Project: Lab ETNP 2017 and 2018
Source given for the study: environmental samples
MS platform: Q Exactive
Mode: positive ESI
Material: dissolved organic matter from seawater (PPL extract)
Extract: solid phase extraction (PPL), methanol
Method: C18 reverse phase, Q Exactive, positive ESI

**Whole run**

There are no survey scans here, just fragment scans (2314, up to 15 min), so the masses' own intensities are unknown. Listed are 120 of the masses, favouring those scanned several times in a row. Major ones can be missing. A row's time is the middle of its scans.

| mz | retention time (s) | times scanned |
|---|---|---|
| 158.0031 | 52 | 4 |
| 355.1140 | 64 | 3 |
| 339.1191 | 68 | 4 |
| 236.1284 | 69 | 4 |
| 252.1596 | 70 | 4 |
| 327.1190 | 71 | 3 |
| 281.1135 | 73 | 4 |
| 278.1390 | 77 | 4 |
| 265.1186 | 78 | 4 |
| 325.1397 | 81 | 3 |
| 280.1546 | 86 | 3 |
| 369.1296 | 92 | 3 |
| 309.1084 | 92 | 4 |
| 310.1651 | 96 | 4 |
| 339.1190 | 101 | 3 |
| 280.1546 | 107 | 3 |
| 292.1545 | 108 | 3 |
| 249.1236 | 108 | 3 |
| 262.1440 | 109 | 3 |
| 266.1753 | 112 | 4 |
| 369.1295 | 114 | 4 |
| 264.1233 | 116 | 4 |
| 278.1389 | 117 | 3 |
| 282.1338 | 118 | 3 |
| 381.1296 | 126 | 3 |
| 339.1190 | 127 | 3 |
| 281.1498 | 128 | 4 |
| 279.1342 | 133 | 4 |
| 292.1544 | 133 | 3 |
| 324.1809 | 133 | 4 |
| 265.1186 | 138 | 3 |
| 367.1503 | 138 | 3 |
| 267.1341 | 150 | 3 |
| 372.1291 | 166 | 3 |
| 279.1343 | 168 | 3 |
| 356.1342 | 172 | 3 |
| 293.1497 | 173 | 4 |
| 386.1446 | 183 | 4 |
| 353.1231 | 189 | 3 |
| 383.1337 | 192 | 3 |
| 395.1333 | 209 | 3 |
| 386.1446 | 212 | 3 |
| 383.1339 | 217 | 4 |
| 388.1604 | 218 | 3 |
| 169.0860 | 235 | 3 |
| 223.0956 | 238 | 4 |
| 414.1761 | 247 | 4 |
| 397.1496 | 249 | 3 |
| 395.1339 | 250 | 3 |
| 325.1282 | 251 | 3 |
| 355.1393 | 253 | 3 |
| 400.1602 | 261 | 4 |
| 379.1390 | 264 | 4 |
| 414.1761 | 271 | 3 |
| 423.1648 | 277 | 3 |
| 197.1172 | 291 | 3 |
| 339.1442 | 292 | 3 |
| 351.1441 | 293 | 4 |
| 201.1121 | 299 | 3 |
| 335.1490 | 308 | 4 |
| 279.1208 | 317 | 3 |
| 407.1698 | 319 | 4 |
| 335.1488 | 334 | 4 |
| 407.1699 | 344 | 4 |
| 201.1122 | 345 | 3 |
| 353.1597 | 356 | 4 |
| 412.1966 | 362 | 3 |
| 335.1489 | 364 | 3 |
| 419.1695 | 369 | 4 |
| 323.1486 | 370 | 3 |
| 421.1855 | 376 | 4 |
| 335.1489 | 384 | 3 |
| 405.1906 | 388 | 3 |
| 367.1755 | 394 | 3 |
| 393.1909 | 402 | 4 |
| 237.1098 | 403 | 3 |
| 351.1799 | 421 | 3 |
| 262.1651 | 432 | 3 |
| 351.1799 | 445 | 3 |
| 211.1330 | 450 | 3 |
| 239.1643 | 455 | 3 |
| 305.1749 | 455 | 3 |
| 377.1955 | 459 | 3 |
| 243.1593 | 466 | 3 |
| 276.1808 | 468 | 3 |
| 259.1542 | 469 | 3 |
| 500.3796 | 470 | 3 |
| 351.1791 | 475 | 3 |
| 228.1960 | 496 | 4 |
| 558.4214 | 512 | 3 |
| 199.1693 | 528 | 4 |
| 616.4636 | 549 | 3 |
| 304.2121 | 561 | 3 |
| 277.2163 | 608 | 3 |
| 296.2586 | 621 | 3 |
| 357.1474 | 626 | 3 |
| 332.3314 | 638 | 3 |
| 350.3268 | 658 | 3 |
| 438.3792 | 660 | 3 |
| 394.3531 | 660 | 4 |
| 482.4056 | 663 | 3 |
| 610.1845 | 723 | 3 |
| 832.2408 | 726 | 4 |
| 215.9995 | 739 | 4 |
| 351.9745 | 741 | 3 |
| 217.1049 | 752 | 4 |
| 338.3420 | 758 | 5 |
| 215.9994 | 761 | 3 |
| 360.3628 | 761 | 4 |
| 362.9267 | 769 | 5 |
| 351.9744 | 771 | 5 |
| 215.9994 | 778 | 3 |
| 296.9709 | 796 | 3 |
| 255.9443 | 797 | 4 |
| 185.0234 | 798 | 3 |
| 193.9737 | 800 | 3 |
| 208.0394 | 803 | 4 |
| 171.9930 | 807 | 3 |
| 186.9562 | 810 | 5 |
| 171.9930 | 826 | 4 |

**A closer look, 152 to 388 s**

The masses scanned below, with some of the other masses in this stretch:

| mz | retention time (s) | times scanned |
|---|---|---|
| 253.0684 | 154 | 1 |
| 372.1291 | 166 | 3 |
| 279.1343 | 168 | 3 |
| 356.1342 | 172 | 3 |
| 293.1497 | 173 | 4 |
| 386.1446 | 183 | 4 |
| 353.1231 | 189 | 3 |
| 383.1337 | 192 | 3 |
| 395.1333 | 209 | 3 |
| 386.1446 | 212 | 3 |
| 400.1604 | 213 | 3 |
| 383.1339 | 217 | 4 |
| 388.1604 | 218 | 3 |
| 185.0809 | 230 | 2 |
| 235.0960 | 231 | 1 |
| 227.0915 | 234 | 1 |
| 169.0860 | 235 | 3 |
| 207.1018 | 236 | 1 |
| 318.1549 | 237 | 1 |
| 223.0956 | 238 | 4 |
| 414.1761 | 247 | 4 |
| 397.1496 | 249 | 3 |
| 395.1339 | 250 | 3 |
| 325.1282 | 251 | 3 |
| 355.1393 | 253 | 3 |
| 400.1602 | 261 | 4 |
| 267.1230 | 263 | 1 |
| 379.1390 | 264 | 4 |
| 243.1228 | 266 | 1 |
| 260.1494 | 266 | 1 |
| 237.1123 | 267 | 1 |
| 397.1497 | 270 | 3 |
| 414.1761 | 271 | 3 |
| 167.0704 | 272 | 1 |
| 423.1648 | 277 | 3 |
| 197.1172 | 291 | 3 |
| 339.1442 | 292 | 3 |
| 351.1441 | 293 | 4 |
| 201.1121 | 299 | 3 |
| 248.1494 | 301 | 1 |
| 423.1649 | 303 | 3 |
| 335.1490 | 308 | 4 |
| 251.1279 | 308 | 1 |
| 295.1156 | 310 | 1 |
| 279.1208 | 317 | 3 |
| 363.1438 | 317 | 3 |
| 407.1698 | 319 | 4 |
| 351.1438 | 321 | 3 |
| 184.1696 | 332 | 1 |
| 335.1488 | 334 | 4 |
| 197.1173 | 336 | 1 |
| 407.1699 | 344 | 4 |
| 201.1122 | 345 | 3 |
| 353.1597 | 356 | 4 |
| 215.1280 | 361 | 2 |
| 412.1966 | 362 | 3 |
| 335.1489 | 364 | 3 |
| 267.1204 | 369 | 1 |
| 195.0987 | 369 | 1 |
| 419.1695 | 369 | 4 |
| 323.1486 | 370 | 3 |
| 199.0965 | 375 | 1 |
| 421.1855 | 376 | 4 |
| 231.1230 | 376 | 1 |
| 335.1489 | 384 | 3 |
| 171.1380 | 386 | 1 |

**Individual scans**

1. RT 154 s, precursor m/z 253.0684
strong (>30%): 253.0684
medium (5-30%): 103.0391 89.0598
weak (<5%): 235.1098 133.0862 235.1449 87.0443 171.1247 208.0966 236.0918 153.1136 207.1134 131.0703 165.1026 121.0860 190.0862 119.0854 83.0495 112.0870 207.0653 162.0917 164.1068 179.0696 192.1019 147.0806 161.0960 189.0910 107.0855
Composition C10H14NaO6+; not identified further. Another ion of the same compound would help confirm this.

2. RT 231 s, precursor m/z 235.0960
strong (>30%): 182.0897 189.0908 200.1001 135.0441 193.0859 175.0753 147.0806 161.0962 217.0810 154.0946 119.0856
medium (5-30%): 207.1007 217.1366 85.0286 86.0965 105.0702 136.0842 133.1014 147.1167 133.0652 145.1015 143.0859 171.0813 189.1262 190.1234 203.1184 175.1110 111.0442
Precursor loses C2H2O to 193.0859, CH2O2 to 189.0908, C2H4O2 to 175.0753, C2H2O3 to 161.0962. Small ions: 147.1167 C11H15+, 145.1015 C11H13+, 143.0859 C11H11+, 133.1014 C10H13+, 119.0856 C9H11+, 111.0442 C6H7O2+, 105.0702 C8H9+, 86.0965 C5H12N+, 85.0286 C4H5O2+. Often a marker: 86.0965 (leucine or isoleucine immonium); isomers are possible.

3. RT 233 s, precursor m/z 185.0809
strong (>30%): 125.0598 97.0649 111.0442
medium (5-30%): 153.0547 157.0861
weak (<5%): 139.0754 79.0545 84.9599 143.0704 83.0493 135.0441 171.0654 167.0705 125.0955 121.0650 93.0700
Composition C9H13O4+; not identified further.
Peaks: m/z 157.0861 C8H13O3+ (CO lost) | m/z 153.0547 C8H9O3+ (CH4O lost) | m/z 125.0598 C7H9O2+ (C2H4O2 lost) | m/z 111.0442 C6H7O2+ (C3H6O2 lost) | m/z 97.0649 C6H9O+ (C3H4O3 lost)

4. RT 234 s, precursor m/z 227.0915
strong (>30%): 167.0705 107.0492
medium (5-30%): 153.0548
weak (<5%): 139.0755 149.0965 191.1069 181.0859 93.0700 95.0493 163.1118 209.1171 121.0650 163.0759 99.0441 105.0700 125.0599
Composition C11H15O5+; not identified further.
Peaks: m/z 167.0705 C9H11O3+ (C2H4O2 lost) | m/z 153.0548 C8H9O3+ (C3H6O2 lost) | m/z 107.0492 C7H7O+

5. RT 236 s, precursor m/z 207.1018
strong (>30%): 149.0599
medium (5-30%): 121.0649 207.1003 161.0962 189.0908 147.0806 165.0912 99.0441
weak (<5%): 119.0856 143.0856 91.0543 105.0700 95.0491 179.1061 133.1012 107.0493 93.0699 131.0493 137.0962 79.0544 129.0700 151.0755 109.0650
Level 3: related to the [M+H]+ ion of 4-hydroxy-6-(4-hydroxyphenyl)hexa-3,5-dien-2-one, CC(=O)C=C(O)C=Cc1ccc(O)cc1, with +H2 (+2.0157 Da). That gives C12H14O3 ([M+H]+). The link is tentative.
Peaks: m/z 207.1003 C12H15O3+ (precursor) | m/z 189.0908 C12H13O2+ (H2O lost) | m/z 161.0962 C11H13O+ (CH2O2 lost) | m/z 149.0599 C9H9O2+ (C3H6O lost) | m/z 147.0806 C10H11O+ (C2H4O2 lost) | m/z 143.0856 C11H11+ (CH2O2 + H2O lost) | m/z 133.1012 C10H13+ (C2H2O3 lost) | m/z 131.0493 C9H7O+ (C3H8O2 lost) | m/z 129.0700 C10H9+ (C2H6O3 lost) | m/z 121.0649 C8H9O+ (C4H6O2 lost) | m/z 119.0856 C9H11+ (C3H4O3 lost) | m/z 109.0650 C7H9O+ (C5H6O2 lost) | m/z 107.0493 C7H7O+ | m/z 95.0491 C6H7O+ | m/z 93.0699 C7H9+ | m/z 91.0543 C7H7+

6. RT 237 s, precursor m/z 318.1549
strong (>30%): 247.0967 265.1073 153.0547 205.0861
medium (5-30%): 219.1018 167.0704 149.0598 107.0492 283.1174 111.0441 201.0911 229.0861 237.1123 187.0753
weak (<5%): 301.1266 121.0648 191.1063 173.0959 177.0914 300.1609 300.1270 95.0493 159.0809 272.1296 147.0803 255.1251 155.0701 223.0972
Ion C14H24NO7+, likely [M+NH4]+ of C14H20O7; structure open.
Peaks: m/z 283.1174 C14H19O6+ (H2O + NH3 lost) | m/z 265.1073 C14H17O5+ (2 H2O + NH3 lost) | m/z 247.0967 C14H15O4+ | m/z 237.1123 C13H17O4+ | m/z 229.0861 C14H13O3+ | m/z 219.1018 C13H15O3+ | m/z 205.0861 C12H13O3+ | m/z 201.0911 C13H13O2+ | m/z 187.0753 C12H11O2+ | m/z 167.0704 C9H11O3+ | m/z 153.0547 C8H9O3+ | m/z 149.0598 C9H9O2+ | m/z 111.0441 C6H7O2+ | m/z 107.0492 C7H7O+

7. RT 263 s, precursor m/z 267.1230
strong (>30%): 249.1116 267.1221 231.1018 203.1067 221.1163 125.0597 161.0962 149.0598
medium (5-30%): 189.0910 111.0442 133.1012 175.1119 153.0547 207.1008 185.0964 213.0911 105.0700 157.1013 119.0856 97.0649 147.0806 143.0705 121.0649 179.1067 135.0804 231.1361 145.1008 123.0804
Composition C14H19O5+; not identified further.
Peaks: m/z 267.1221 C14H19O5+ (precursor) | m/z 249.1116 C14H17O4+ (H2O lost) | m/z 231.1018 C14H15O3+ (2 H2O lost) | m/z 213.0911 C14H13O2+ (3 H2O lost) | m/z 207.1008 C12H15O3+ (C2H4O2 lost) | m/z 203.1067 C13H15O2+ (CH2O2 + H2O lost) | m/z 189.0910 C12H13O2+ (C2H6O3 lost) | m/z 185.0964 C13H13O+ | m/z 179.1067 C11H15O2+ (C3H4O3 lost) | m/z 175.1119 C12H15O+ (C2H4O4 lost) | m/z 161.0962 C11H13O+ | m/z 157.1013 C12H13+ | m/z 153.0547 C8H9O3+ | m/z 149.0598 C9H9O2+ | m/z 147.0806 C10H11O+ | m/z 145.1008 C11H13+ | m/z 143.0705 C7H11O3+ | m/z 135.0804 C9H11O+ | m/z 133.1012 C10H13+ | m/z 125.0597 C7H9O2+ | m/z 123.0804 C8H11O+ | m/z 121.0649 C8H9O+ | m/z 119.0856 C9H11+ | m/z 111.0442 C6H7O2+ | m/z 105.0700 C8H9+ | m/z 97.0649 C6H9O+

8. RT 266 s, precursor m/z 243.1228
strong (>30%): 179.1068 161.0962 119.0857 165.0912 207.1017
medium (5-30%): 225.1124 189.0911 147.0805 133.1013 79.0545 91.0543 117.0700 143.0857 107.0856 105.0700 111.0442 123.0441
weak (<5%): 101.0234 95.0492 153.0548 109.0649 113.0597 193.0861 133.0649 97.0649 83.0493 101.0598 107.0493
Composition C12H19O5+; not identified further.
Peaks: m/z 225.1124 C12H17O4+ (H2O lost) | m/z 207.1017 C12H15O3+ (2 H2O lost) | m/z 189.0911 C12H13O2+ (3 H2O lost) | m/z 179.1068 C11H15O2+ (CH2O2 + H2O lost) | m/z 165.0912 C10H13O2+ (C2H6O3 lost) | m/z 161.0962 C11H13O+ | m/z 153.0548 C8H9O3+ (C4H10O2 lost) | m/z 147.0805 C10H11O+ | m/z 143.0857 C11H11+ | m/z 133.1013 C10H13+ | m/z 123.0441 C7H7O2+ | m/z 119.0857 C9H11+ | m/z 117.0700 C9H9+ | m/z 111.0442 C6H7O2+ | m/z 109.0649 C7H9O+ | m/z 107.0856 C8H11+ | m/z 105.0700 C8H9+ | m/z 101.0234 C4H5O3+ | m/z 95.0492 C6H7O+ | m/z 91.0543 C7H7+ | m/z 79.0545 C6H7+

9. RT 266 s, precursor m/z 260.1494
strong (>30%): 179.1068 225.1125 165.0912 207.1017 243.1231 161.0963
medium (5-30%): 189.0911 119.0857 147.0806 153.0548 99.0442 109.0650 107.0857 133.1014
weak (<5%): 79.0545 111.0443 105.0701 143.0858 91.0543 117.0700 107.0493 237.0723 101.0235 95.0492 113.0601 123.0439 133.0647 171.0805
Ion C12H22NO5+, likely [M+NH4]+ of C12H18O5; structure open.
Peaks: m/z 243.1231 C12H19O5+ (NH3 lost) | m/z 225.1125 C12H17O4+ (H2O + NH3 lost) | m/z 207.1017 C12H15O3+ (2 H2O + NH3 lost) | m/z 189.0911 C12H13O2+ | m/z 179.1068 C11H15O2+ | m/z 165.0912 C10H13O2+ | m/z 161.0963 C11H13O+ | m/z 147.0806 C10H11O+ | m/z 133.1014 C10H13+ | m/z 119.0857 C9H11+ | m/z 111.0443 C6H7O2+ | m/z 109.0650 C7H9O+ | m/z 107.0857 C8H11+ | m/z 99.0442 C5H7O2+ | m/z 79.0545 C6H7+

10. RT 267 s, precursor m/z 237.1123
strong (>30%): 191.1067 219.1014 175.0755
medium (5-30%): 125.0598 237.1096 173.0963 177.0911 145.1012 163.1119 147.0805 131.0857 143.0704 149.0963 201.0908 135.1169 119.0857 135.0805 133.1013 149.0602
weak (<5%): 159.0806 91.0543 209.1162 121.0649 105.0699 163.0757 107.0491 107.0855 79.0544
Level 3: related to the [M+H]+ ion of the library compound, CC(C(=O)O)=C1CCC2(C)CCC(=O)C(C)C2C1=O, with -C2H4 (-28.0313 Da). So [M+H]+ of C13H16O4. The link is tentative.
Peaks: m/z 237.1096 C13H17O4+ (precursor) | m/z 219.1014 C13H15O3+ (H2O lost) | m/z 201.0908 C13H13O2+ (2 H2O lost) | m/z 191.1067 C12H15O2+ (CH2O2 lost) | m/z 177.0911 C11H13O2+ (C2H4O2 lost) | m/z 173.0963 C12H13O+ (CH2O2 + H2O lost) | m/z 163.1119 C11H15O+ (C2H2O3 lost) | m/z 163.0757 C10H11O2+ (C3H6O2 lost) | m/z 159.0806 C11H11O+ (C2H6O3 lost) | m/z 149.0963 C10H13O+ (C3H4O3 lost) | m/z 149.0602 C9H9O2+ (C4H8O2 lost) | m/z 147.0805 C10H11O+ (C3H6O3 lost) | m/z 145.1012 C11H13+ (C2H4O4 lost) | m/z 135.1169 C10H15+ | m/z 135.0805 C9H11O+ | m/z 133.1013 C10H13+ | m/z 131.0857 C10H11+ | m/z 121.0649 C8H9O+ | m/z 119.0857 C9H11+ | m/z 107.0855 C8H11+ | m/z 107.0491 C7H7O+ | m/z 105.0699 C8H9+ | m/z 91.0543 C7H7+ | m/z 79.0544 C6H7+

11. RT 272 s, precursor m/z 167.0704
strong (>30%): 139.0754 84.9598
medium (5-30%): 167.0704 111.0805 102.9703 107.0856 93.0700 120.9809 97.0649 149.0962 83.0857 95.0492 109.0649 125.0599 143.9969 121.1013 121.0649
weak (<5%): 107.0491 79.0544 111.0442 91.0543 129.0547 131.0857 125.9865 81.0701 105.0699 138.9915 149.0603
Composition C9H11O3+; not identified further.
Peaks: m/z 167.0704 C9H11O3+ (precursor) | m/z 139.0754 C8H11O2+ (CO lost) | m/z 125.0599 C7H9O2+ (C2H2O lost) | m/z 121.0649 C8H9O+ (CH2O2 lost) | m/z 111.0805 C7H11O+ (C2O2 lost) | m/z 109.0649 C7H9O+ (C2H2O2 lost) | m/z 107.0491 C7H7O+ (C2H4O2 lost) | m/z 97.0649 C6H9O+ (C3H2O2 lost) | m/z 95.0492 C6H7O+ (C3H4O2 lost) | m/z 93.0700 C7H9+ (C2H2O3 lost) | m/z 83.0857 C6H11+ (C3O3 lost) | m/z 79.0544 C6H7+ (C3H4O3 lost)

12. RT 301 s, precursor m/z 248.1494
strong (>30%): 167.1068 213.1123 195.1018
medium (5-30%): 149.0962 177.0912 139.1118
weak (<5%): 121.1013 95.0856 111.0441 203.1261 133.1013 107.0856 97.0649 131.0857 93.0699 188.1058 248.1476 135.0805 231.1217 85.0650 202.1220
Level 3: related to the [M+NH4]+ ion of 4-Oxododecanedioic acid, O=C(O)CCCCCCCC(=O)CCC(=O)O, with -CH2 (-14.0157 Da). Ion C11H22NO5+, neutral C11H18O5. The formula is firmer than the structure.
Peaks: m/z 248.1476 C11H22NO5+ (precursor) | m/z 213.1123 C11H17O4+ (H2O + NH3 lost) | m/z 195.1018 C11H15O3+ (2 H2O + NH3 lost) | m/z 177.0912 C11H13O2+ | m/z 167.1068 C10H15O2+ | m/z 149.0962 C10H13O+ | m/z 139.1118 C9H15O+ | m/z 135.0805 C9H11O+ | m/z 133.1013 C10H13+ | m/z 131.0857 C10H11+ | m/z 121.1013 C9H13+ | m/z 111.0441 C6H7O2+ | m/z 107.0856 C8H11+ | m/z 97.0649 C6H9O+ | m/z 95.0856 C7H11+ | m/z 93.0699 C7H9+

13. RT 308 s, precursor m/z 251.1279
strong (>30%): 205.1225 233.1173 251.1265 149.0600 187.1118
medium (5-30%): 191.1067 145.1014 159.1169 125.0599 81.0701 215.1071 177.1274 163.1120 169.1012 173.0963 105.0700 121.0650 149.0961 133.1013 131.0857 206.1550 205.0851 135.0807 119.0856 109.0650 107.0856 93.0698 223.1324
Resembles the [M+H]+ spectrum of a known compound (CC(C(=O)O)=C1CCC2(C)CCC(=O)C(C)C2C1=O, m/z 265.1434); the precursor differs by -CH2. So [M+H]+ of C14H18O4. Probably one CH2 fewer (demethylated form or lower homolog); the site is not known. The scaffold is a hypothesis.
Peaks: m/z 251.1265 C14H19O4+ (precursor) | m/z 233.1173 C14H17O3+ (H2O lost) | m/z 223.1324 C13H19O3+ (CO lost) | m/z 215.1071 C14H15O2+ (2 H2O lost) | m/z 205.1225 C13H17O2+ (CH2O2 lost) | m/z 191.1067 C12H15O2+ (C2H4O2 lost) | m/z 187.1118 C13H15O+ (CH2O2 + H2O lost) | m/z 177.1274 C12H17O+ (C2H2O3 lost) | m/z 173.0963 C12H13O+ (C2H6O3 lost) | m/z 169.1012 C13H13+ | m/z 163.1120 C11H15O+ (C3H4O3 lost) | m/z 159.1169 C12H15+ (C2H4O4 lost) | m/z 149.0961 C10H13O+ | m/z 145.1014 C11H13+ | m/z 135.0807 C9H11O+ | m/z 133.1013 C10H13+ | m/z 131.0857 C10H11+ | m/z 121.0650 C8H9O+ | m/z 119.0856 C9H11+ | m/z 109.0650 C7H9O+ | m/z 107.0856 C8H11+ | m/z 105.0700 C8H9+ | m/z 93.0698 C7H9+ | m/z 81.0701 C6H9+

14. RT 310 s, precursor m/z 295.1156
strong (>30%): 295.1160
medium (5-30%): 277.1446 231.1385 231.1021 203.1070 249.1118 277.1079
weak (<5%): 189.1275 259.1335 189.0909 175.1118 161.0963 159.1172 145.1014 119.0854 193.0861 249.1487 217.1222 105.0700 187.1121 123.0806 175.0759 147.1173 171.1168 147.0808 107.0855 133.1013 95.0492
Composition C13H20NaO6+; not identified further. Another ion of the same compound would help confirm this.
Peaks: m/z 295.1160 C13H20NaO6+ (precursor) | m/z 203.1070 C13H15O2+ | m/z 193.0861 C11H13O3+ | m/z 189.0909 C12H13O2+ | m/z 175.1118 C12H15O+ | m/z 175.0759 C11H11O2+ | m/z 161.0963 C11H13O+ | m/z 159.1172 C12H15+ | m/z 147.1173 C11H15+ | m/z 147.0808 C10H11O+ | m/z 145.1014 C11H13+ | m/z 133.1013 C10H13+ | m/z 123.0806 C8H11O+ | m/z 119.0854 C9H11+ | m/z 107.0855 C8H11+ | m/z 105.0700 C8H9+ | m/z 95.0492 C6H7O+

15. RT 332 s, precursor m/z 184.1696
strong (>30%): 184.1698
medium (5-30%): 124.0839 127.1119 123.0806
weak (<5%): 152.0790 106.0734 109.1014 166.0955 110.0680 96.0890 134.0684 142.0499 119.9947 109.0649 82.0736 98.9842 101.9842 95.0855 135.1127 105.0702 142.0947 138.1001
Tentative composition C11H22NO+.

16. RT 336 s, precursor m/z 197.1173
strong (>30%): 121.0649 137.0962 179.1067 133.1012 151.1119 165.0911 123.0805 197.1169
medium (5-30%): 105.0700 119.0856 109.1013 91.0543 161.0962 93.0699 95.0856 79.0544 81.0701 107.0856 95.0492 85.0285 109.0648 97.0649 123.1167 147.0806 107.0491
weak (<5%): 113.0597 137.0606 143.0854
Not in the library, but it fragments like Methyl jasmonate (CCC=CCC1C(=O)CCC1CC(=O)OC) offset by -28.0313 = -C2H4. Likely C11H16O3, observed as [M+H]+. Treat the relationship as a lead only.
Peaks: m/z 197.1169 C11H17O3+ (precursor) | m/z 179.1067 C11H15O2+ (H2O lost) | m/z 165.0911 C10H13O2+ (CH4O lost) | m/z 161.0962 C11H13O+ (2 H2O lost) | m/z 151.1119 C10H15O+ (CH2O2 lost) | m/z 147.0806 C10H11O+ | m/z 137.0962 C9H13O+ (C2H4O2 lost) | m/z 137.0606 C8H9O2+ (C3H8O lost) | m/z 133.1012 C10H13+ (CH2O2 + H2O lost) | m/z 123.1167 C9H15+ (C2H2O3 lost) | m/z 123.0805 C8H11O+ (C3H6O2 lost) | m/z 121.0649 C8H9O+ (C3H8O2 lost) | m/z 119.0856 C9H11+ (C2H6O3 lost) | m/z 109.1013 C8H13+ (C3H4O3 lost) | m/z 109.0648 C7H9O+ (C4H8O2 lost) | m/z 107.0856 C8H11+ (C3H6O3 lost) | m/z 105.0700 C8H9+ (C3H8O3 lost) | m/z 97.0649 C6H9O+ | m/z 95.0856 C7H11+ | m/z 95.0492 C6H7O+ | m/z 93.0699 C7H9+ | m/z 91.0543 C7H7+ | m/z 81.0701 C6H9+ | m/z 79.0544 C6H7+

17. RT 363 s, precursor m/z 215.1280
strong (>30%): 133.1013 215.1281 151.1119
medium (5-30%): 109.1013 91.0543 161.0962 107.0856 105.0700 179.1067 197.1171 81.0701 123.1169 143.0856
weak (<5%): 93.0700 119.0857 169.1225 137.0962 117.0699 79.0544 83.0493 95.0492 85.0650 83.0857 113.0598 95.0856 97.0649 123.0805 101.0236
Formula C11H18O4, ion [M+H]+. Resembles 2-Undecenedioic acid (O=C(O)C=CCCCCCCCC(=O)O) but not peak for peak; possibly an isomer. Belongs to Lipids and lipid-like molecules > Fatty Acyls.
Peaks: m/z 215.1281 C11H19O4+ (precursor) | m/z 151.1119 C10H15O+ (CH2O2 + H2O lost) | m/z 133.1013 C10H13+ | m/z 123.1169 C9H15+ (C2H4O4 lost) | m/z 113.0598 C6H9O2+ | m/z 109.1013 C8H13+ | m/z 107.0856 C8H11+ | m/z 105.0700 C8H9+ | m/z 95.0492 C6H7O+ | m/z 93.0700 C7H9+ | m/z 91.0543 C7H7+ | m/z 85.0650 C5H9O+ | m/z 83.0493 C5H7O+ | m/z 81.0701 C6H9+ | m/z 79.0544 C6H7+

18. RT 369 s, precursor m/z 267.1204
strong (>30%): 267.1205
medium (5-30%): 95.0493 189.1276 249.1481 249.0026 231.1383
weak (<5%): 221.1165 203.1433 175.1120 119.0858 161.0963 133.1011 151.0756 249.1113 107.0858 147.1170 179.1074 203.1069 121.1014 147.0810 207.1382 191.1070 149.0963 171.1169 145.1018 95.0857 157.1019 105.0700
Composition C12H20NaO5+; not identified further. Another ion of the same compound would help confirm this.
Peaks: m/z 267.1205 C12H20NaO5+ (precursor) | m/z 191.1070 C12H15O2+ | m/z 179.1074 C11H15O2+ | m/z 175.1120 C12H15O+ | m/z 161.0963 C11H13O+ | m/z 151.0756 C9H11O2+ | m/z 149.0963 C10H13O+ | m/z 147.1170 C11H15+ | m/z 147.0810 C10H11O+ | m/z 145.1018 C11H13+ | m/z 133.1011 C10H13+ | m/z 121.1014 C9H13+ | m/z 119.0858 C9H11+ | m/z 107.0858 C8H11+ | m/z 105.0700 C8H9+ | m/z 95.0857 C7H11+ | m/z 95.0493 C6H7O+

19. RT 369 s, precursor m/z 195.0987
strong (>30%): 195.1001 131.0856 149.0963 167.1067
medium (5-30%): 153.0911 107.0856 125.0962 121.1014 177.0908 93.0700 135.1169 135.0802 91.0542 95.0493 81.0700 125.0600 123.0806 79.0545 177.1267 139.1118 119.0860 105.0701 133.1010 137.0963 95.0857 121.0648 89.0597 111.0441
Tentative composition C9H16NaO3+. This spectrum alone may not be enough to confirm it.
Peaks: m/z 195.1001 C9H16NaO3+ (precursor) | m/z 153.0911 C9H13O2+ | m/z 137.0963 C9H13O+ | m/z 135.0802 C9H11O+ | m/z 125.0962 C8H13O+ (CH3NaO2 lost) | m/z 125.0600 C7H9O2+ | m/z 123.0806 C8H11O+ | m/z 121.1014 C9H13+ | m/z 121.0648 C8H9O+ | m/z 119.0860 C9H11+ | m/z 111.0441 C6H7O2+ | m/z 107.0856 C8H11+ | m/z 105.0701 C8H9+ | m/z 95.0857 C7H11+ | m/z 95.0493 C6H7O+ | m/z 93.0700 C7H9+ | m/z 91.0542 C7H7+ | m/z 89.0597 C4H9O2+ | m/z 81.0700 C6H9+ | m/z 79.0545 C6H7+

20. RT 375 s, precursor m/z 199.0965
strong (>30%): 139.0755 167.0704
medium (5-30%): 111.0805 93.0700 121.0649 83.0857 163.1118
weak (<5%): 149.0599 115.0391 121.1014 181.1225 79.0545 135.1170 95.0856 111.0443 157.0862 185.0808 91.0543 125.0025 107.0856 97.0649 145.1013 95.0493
Ion C10H15O4+, likely [M+H]+ of C10H14O4; structure open.
Peaks: m/z 167.0704 C9H11O3+ (CH4O lost) | m/z 139.0755 C8H11O2+ (C2H4O2 lost) | m/z 121.0649 C8H9O+ (C2H6O3 lost) | m/z 111.0805 C7H11O+ (C3H4O3 lost) | m/z 93.0700 C7H9+ | m/z 83.0857 C6H11+

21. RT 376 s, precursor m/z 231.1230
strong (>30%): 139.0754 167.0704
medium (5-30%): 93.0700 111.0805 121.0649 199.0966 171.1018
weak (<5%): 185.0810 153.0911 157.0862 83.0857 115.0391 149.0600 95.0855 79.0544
Ion C11H19O5+, likely [M+H]+ of C11H18O5; structure open.
Peaks: m/z 199.0966 C10H15O4+ (CH4O lost) | m/z 185.0810 C9H13O4+ (C2H6O lost) | m/z 171.1018 C9H15O3+ (C2H4O2 lost) | m/z 167.0704 C9H11O3+ | m/z 139.0754 C8H11O2+ (C3H8O3 lost) | m/z 121.0649 C8H9O+ | m/z 111.0805 C7H11O+ | m/z 93.0700 C7H9+
Candidates for C11H18O5 [M+H]+, with the chance of each: dimethyl 4-oxononanedioate, COC(=O)CCCCC(=O)CCC(=O)OC: 0.15 | something else: 0.85

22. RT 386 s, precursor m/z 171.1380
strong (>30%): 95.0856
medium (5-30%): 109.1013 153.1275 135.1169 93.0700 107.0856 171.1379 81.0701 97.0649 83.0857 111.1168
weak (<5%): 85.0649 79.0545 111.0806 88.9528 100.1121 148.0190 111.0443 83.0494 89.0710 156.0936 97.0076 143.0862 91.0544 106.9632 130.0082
Ion C10H19O2+, likely [M+H]+ of C10H18O2; structure open.
Peaks: m/z 171.1379 C10H19O2+ (precursor) | m/z 153.1275 C10H17O+ (H2O lost) | m/z 135.1169 C10H15+ (2 H2O lost) | m/z 111.1168 C8H15+ (C2H4O2 lost) | m/z 111.0806 C7H11O+ (C3H8O lost) | m/z 109.1013 C8H13+ (C2H6O2 lost) | m/z 107.0856 C8H11+ | m/z 97.0649 C6H9O+ (C4H10O lost) | m/z 95.0856 C7H11+ (C3H8O2 lost) | m/z 93.0700 C7H9+ | m/z 85.0649 C5H9O+ (C5H10O lost) | m/z 83.0857 C6H11+ (C4H8O2 lost) | m/z 81.0701 C6H9+ (C4H10O2 lost) | m/z 79.0545 C6H7+
Candidates for C10H18O2 [M+H]+, with the chance of each: 3-propan-2-ylheptane-2,6-dione, CC(=O)CCC(C(C)=O)C(C)C: 0.12 | delta-Decalactone, CCCCCC1CCCC(=O)O1: 0.08 | decane-2,9-dione, CC(=O)CCCCCCC(C)=O: 0.04 | something else: 0.76

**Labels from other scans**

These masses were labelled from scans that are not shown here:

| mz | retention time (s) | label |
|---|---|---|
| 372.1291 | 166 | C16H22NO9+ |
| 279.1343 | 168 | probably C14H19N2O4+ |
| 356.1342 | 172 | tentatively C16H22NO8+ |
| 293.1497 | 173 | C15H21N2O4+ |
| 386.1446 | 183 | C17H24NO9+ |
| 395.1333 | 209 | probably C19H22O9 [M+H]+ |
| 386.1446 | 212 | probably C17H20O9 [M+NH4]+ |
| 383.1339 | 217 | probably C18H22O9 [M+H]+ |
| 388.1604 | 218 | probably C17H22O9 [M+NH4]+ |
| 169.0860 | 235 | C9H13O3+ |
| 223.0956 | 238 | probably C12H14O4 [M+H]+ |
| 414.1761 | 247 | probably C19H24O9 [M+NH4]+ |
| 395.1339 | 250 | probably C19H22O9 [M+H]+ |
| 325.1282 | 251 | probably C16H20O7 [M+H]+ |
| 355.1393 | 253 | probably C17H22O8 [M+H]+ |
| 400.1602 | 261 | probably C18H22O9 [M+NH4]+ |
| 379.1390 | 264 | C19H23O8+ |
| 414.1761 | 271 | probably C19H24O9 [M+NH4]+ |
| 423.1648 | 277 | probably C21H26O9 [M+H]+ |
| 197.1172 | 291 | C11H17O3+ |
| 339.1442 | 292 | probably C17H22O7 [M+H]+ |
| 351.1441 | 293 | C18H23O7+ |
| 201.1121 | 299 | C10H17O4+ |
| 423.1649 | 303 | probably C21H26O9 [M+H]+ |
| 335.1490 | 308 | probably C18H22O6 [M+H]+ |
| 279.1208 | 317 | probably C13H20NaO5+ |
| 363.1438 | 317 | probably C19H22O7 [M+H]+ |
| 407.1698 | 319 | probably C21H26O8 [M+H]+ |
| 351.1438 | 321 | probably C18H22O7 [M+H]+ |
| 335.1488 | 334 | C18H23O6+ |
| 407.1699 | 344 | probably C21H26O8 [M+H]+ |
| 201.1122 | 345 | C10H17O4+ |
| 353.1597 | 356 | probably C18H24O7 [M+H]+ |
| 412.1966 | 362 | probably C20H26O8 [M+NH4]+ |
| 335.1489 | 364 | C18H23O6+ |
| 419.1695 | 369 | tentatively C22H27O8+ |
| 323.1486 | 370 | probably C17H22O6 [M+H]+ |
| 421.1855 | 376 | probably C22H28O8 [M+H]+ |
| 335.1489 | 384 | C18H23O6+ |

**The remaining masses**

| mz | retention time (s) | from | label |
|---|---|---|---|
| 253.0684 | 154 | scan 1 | probably C10H14NaO6+ |
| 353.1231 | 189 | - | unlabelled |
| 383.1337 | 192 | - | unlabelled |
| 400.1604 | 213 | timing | probably [M+NH4]+ of the molecule that gives 383.1339 (C18H22O9) |
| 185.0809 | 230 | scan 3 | C9H13O4+ |
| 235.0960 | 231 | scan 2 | unlabelled |
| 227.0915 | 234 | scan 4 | C11H15O5+ |
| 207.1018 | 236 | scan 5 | probably C12H14O3 [M+H]+ |
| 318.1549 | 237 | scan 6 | probably C14H20O7 [M+NH4]+ |
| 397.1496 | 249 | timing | probably [M+H]+ of the molecule that gives 414.1761 (C19H24O9) |
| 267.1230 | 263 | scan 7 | C14H19O5+ |
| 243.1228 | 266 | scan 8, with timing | probably [M+H]+ of the molecule that gives 260.1494 (C12H18O5) |
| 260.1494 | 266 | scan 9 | probably C12H18O5 [M+NH4]+ |
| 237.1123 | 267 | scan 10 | probably C13H16O4 [M+H]+ |
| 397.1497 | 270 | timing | probably [M+H]+ of the molecule that gives 414.1761 (C19H24O9) |
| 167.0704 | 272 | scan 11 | C9H11O3+ |
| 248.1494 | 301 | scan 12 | probably C11H18O5 [M+NH4]+ |
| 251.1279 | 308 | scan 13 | probably C14H18O4 [M+H]+ |
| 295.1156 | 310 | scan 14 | probably C13H20NaO6+ |
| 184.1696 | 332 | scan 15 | tentatively C11H22NO+ |
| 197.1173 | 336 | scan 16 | probably C11H16O3 [M+H]+ |
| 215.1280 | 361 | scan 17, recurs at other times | tentatively 2-Undecenedioic acid or an isomer, C11H18O4 [M+H]+ (perhaps background, or a peak's tail) |
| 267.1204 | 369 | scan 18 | probably C12H20NaO5+ |
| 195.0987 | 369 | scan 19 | tentatively C9H16NaO3+ |
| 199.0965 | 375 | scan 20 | probably C10H14O4 [M+H]+ |
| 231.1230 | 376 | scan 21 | probably C11H18O5 [M+H]+ |
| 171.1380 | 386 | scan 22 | probably C10H18O2 [M+H]+ |

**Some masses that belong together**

- At 217 s, 2 masses probably come from one molecule, C18H22O9: 383.1339 [M+H]+ and 400.1604 [M+NH4]+.
- At 247 s, 2 masses probably come from one molecule, C19H24O9: 414.1761 [M+NH4]+ and 397.1496 [M+H]+.
- At 266 s, 2 masses probably come from one molecule, C12H18O5: 260.1494 [M+NH4]+ and 243.1228 [M+H]+.
- At 271 s, 2 masses probably come from one molecule, C19H24O9: 414.1761 [M+NH4]+ and 397.1497 [M+H]+.